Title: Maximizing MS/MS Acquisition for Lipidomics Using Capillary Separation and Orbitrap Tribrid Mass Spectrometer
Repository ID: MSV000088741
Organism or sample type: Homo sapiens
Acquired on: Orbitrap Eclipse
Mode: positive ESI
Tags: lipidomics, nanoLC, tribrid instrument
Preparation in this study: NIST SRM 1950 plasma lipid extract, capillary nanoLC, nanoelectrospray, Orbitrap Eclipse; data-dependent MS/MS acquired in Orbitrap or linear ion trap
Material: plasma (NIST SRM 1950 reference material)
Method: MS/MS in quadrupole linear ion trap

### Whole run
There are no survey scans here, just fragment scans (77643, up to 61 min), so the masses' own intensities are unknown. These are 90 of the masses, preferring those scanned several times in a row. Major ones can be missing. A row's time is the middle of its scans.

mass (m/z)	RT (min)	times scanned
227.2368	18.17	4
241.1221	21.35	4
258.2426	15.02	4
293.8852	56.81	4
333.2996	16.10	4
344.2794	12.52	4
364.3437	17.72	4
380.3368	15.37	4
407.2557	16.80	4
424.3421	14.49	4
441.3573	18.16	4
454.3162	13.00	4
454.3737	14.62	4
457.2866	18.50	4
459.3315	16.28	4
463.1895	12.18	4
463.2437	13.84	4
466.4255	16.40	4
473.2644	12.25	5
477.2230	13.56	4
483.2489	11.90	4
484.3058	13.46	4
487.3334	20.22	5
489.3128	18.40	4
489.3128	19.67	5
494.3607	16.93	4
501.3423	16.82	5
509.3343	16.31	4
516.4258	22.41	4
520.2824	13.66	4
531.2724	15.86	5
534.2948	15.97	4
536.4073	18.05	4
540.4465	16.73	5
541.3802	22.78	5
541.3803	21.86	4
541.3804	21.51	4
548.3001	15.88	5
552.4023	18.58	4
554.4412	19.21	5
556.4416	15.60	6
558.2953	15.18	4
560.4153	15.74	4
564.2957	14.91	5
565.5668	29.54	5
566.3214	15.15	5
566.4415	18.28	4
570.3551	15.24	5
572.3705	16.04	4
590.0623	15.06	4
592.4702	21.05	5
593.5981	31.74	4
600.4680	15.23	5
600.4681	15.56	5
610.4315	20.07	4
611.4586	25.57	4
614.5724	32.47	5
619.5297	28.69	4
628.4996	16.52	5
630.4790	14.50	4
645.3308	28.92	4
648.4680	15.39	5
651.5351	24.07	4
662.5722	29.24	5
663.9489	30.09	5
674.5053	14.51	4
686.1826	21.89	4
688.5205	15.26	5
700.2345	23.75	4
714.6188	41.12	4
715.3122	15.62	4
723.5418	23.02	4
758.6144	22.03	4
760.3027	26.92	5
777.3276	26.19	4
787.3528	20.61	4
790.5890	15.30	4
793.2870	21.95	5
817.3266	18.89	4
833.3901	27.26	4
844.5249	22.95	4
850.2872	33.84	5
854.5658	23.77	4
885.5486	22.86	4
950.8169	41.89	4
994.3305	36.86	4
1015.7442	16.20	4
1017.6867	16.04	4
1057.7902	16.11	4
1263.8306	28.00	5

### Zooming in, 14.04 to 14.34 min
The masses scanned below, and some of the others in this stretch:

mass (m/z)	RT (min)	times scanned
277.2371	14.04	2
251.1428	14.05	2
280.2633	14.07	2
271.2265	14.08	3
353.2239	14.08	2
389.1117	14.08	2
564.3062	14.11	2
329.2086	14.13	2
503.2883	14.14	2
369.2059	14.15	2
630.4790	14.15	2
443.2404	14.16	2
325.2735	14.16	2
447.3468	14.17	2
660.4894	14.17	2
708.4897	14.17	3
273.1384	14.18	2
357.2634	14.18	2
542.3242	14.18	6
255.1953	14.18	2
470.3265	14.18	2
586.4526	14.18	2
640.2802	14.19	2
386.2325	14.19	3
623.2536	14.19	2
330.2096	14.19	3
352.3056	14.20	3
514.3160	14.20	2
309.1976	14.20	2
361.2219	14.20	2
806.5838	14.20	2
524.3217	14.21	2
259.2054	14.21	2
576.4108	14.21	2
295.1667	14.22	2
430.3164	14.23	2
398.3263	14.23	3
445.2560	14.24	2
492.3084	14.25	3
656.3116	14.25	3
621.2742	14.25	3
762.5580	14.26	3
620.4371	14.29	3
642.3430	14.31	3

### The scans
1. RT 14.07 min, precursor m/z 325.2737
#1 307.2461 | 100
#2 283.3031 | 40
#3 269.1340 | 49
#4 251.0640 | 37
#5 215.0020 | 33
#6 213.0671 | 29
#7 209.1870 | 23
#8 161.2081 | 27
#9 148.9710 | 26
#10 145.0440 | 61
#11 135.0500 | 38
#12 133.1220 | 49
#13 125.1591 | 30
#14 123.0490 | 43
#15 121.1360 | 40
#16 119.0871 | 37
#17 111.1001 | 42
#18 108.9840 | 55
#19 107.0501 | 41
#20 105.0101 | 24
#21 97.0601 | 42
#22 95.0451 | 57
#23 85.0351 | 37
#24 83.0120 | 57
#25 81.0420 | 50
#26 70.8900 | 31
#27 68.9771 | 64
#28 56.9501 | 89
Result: No annotation.

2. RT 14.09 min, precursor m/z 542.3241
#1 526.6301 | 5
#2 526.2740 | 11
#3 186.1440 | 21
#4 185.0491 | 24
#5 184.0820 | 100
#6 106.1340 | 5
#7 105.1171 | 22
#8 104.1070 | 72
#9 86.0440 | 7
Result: Composition C28H49NO7P+; not identified further. A better scan would help confirm this.

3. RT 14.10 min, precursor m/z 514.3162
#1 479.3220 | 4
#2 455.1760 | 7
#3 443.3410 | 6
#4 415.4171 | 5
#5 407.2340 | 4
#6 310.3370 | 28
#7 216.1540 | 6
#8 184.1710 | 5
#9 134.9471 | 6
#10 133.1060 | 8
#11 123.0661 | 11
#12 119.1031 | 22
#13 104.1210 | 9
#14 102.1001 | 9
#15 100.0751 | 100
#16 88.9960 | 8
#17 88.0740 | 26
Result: No confident match or formula.

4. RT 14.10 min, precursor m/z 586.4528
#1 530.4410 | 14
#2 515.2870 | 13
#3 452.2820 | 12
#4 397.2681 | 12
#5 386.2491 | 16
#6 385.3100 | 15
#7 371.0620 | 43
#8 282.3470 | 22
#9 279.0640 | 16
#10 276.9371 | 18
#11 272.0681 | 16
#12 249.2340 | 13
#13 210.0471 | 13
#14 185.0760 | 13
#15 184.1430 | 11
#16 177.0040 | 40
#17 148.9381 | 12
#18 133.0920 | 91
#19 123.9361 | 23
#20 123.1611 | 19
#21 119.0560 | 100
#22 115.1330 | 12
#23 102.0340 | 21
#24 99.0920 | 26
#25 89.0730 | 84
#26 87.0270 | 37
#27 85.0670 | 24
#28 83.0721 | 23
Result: Unassigned.

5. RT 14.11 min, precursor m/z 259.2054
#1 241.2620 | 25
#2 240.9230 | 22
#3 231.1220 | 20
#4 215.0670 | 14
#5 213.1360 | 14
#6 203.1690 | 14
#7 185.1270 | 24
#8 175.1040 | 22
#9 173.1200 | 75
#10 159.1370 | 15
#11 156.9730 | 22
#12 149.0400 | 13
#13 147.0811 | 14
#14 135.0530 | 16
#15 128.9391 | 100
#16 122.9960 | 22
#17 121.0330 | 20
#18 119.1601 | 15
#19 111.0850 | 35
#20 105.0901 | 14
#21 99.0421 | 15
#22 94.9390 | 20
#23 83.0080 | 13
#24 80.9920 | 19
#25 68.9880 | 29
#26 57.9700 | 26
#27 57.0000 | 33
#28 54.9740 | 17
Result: Not annotated.

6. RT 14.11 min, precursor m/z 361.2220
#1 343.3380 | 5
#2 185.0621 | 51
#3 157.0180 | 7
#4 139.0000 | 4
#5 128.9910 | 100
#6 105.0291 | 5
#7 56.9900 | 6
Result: Composition C18H33O7+; not identified further. A better scan would help confirm this. Much of the strong signal is not assigned to this ion.

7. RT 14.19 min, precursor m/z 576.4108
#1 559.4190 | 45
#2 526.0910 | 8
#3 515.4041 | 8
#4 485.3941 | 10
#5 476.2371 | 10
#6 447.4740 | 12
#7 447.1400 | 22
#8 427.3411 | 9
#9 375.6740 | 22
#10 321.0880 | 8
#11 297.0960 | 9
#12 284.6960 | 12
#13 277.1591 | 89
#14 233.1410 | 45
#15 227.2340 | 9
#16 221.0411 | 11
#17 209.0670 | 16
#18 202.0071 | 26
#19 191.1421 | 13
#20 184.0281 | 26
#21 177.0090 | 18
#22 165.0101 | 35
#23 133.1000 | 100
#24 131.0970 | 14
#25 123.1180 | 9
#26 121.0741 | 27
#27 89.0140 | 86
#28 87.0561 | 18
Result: Composition C30H58NO9+; not identified further. A better scan would help confirm this.

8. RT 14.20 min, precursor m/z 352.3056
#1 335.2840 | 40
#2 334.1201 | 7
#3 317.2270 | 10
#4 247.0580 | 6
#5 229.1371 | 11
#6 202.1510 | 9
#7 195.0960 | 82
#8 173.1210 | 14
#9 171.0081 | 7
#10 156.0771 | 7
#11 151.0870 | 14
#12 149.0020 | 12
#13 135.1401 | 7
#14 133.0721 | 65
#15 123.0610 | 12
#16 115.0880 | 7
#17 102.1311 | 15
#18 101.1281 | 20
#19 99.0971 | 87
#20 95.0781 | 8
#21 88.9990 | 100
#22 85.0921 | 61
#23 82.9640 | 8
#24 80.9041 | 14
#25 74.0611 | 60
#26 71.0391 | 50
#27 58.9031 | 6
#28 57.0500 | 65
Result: Composition C18H42NO5+; not identified further. A better scan would help confirm this. Much of the strong signal is not assigned to this ion.

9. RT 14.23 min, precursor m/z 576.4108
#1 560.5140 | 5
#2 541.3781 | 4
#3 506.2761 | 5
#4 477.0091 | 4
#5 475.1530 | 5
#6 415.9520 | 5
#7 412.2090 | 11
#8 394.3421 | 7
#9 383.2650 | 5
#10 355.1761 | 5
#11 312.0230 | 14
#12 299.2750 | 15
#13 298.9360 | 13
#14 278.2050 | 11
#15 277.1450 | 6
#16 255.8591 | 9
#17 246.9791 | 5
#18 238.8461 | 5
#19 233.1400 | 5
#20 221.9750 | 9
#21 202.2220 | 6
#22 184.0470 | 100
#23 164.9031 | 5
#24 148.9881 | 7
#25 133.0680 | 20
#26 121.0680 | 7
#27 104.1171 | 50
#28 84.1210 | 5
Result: Ion formula probably C30H58NO9+. A better scan would help confirm this. Much of the strong signal is not assigned to this ion.

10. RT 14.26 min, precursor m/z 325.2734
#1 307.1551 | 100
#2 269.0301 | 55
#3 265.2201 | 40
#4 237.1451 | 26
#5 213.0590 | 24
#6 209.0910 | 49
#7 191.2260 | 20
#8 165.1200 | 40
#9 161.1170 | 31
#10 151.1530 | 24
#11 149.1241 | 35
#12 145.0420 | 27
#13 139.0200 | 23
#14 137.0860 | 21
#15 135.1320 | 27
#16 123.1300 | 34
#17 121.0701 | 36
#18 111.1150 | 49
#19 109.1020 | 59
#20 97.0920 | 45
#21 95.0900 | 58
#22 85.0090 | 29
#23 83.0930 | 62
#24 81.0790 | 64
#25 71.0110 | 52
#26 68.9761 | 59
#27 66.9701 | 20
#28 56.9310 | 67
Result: Ion formula probably C20H37O3+. This spectrum alone may not be enough to confirm it. Much of the strong signal is not assigned to this ion.

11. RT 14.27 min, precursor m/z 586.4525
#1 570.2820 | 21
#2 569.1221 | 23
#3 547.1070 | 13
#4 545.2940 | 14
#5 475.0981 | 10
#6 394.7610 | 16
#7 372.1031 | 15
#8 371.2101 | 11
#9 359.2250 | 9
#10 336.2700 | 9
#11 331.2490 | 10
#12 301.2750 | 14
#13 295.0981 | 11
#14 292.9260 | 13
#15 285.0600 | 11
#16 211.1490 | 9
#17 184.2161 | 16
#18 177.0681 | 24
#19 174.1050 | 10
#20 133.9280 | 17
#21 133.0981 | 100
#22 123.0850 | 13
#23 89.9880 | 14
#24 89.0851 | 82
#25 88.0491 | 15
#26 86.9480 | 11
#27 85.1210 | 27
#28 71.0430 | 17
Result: Composition C29H64NO10+; not identified further. A better scan would help confirm this. Much of the strong signal is not assigned to this ion.

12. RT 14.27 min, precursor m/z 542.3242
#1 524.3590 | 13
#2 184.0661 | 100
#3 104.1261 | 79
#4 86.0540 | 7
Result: Ion formula probably C28H49NO7P+. A better scan would help confirm this.

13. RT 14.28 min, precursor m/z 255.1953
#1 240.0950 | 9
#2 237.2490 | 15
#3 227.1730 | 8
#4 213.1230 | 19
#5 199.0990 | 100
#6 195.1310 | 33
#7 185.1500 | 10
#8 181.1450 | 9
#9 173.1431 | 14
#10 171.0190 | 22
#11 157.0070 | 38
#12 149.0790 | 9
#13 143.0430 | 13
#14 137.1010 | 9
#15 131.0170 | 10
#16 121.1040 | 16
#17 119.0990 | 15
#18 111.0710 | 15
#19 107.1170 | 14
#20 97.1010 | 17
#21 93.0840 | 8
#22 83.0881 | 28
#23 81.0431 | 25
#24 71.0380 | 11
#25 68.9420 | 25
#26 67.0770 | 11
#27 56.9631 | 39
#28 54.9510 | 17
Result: Unassigned.

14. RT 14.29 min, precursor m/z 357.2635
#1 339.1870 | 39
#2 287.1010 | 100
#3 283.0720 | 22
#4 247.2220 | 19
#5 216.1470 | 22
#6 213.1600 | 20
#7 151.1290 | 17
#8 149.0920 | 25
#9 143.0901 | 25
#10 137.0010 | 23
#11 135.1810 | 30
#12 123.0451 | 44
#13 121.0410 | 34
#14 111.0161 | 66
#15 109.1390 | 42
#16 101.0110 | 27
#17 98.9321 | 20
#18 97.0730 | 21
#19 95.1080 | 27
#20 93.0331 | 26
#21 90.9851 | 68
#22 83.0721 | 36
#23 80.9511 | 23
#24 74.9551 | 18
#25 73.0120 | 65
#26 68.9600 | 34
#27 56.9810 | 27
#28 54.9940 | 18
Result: No confident match or formula.

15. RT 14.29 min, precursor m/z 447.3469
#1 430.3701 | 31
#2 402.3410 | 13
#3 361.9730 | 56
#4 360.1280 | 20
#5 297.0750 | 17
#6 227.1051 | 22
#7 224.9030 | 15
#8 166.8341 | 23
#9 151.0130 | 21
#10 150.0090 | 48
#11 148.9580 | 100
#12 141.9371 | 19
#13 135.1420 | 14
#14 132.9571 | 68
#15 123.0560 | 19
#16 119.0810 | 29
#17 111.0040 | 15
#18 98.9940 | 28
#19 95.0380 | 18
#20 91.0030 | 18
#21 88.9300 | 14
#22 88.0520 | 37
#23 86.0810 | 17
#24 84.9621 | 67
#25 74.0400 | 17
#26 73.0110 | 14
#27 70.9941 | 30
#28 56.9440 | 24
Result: Peaks explained: 227.1051 C15H15O2+, 91.0030 C2H3O4+. Ion formula probably C28H47O4+. Much of the strong signal is not assigned to this ion.

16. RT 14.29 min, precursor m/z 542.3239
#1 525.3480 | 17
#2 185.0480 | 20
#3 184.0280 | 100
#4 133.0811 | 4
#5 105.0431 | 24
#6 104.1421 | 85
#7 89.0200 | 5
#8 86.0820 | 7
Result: Composition C28H49NO7P+; not identified further. A better scan would help confirm this.

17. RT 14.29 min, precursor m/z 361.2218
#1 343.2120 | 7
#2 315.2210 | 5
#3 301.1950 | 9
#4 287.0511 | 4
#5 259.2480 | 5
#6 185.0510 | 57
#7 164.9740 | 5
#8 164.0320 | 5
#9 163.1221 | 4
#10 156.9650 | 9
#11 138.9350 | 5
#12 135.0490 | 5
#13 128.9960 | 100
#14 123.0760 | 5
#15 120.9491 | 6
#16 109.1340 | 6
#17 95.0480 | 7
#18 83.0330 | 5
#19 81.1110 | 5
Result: Composition C18H33O7+; not identified further. A better scan would help confirm this. Much of the strong signal is not assigned to this ion.

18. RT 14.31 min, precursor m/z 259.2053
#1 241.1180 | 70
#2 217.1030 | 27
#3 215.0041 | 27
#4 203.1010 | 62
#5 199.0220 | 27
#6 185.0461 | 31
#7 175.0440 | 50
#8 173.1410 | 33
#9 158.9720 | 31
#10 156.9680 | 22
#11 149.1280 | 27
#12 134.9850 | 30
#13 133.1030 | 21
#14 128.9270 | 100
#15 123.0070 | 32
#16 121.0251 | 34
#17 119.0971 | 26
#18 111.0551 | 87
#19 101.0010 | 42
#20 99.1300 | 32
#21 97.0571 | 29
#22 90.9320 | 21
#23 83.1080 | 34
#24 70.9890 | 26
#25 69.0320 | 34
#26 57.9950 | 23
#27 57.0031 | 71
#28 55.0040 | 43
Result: Unassigned.

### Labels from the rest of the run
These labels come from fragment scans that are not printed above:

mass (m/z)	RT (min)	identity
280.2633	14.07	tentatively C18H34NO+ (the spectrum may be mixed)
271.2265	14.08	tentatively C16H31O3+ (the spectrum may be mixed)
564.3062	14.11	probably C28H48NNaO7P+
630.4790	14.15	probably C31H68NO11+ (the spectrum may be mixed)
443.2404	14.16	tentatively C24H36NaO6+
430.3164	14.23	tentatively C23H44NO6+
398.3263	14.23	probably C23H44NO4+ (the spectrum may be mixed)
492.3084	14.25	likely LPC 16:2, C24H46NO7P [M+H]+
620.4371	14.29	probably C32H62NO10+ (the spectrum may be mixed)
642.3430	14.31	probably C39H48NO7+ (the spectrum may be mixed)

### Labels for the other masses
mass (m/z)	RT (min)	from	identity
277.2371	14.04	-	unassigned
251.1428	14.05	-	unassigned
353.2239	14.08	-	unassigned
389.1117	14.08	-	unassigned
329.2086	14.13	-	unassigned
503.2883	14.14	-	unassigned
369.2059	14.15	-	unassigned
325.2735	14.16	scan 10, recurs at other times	tentatively C20H37O3+ (the spectrum may be mixed) (perhaps background, or a peak's tail)
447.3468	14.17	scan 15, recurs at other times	tentatively C28H47O4+ (the spectrum may be mixed) (perhaps background, or a peak's tail)
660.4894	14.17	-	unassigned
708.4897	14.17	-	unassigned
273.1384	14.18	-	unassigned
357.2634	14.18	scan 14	unassigned
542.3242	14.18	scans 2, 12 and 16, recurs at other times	probably C28H49NO7P+ (perhaps background, or a peak's tail)
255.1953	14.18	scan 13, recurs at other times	unassigned (perhaps background, or a peak's tail)
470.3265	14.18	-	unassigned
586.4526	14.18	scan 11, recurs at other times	probably C29H64NO10+ (the spectrum may be mixed) (perhaps background, or a peak's tail)
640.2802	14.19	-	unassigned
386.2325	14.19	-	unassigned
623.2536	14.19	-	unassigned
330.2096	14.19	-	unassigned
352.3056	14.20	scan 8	probably C18H42NO5+ (the spectrum may be mixed)
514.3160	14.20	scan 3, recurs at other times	unassigned (perhaps background, or a peak's tail)
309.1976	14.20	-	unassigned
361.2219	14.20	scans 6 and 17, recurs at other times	probably C18H33O7+ (the spectrum may be mixed) (perhaps background, or a peak's tail)
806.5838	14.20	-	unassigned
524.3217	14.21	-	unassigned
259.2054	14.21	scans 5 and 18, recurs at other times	unassigned (perhaps background, or a peak's tail)
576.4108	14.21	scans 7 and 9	probably C30H58NO9+
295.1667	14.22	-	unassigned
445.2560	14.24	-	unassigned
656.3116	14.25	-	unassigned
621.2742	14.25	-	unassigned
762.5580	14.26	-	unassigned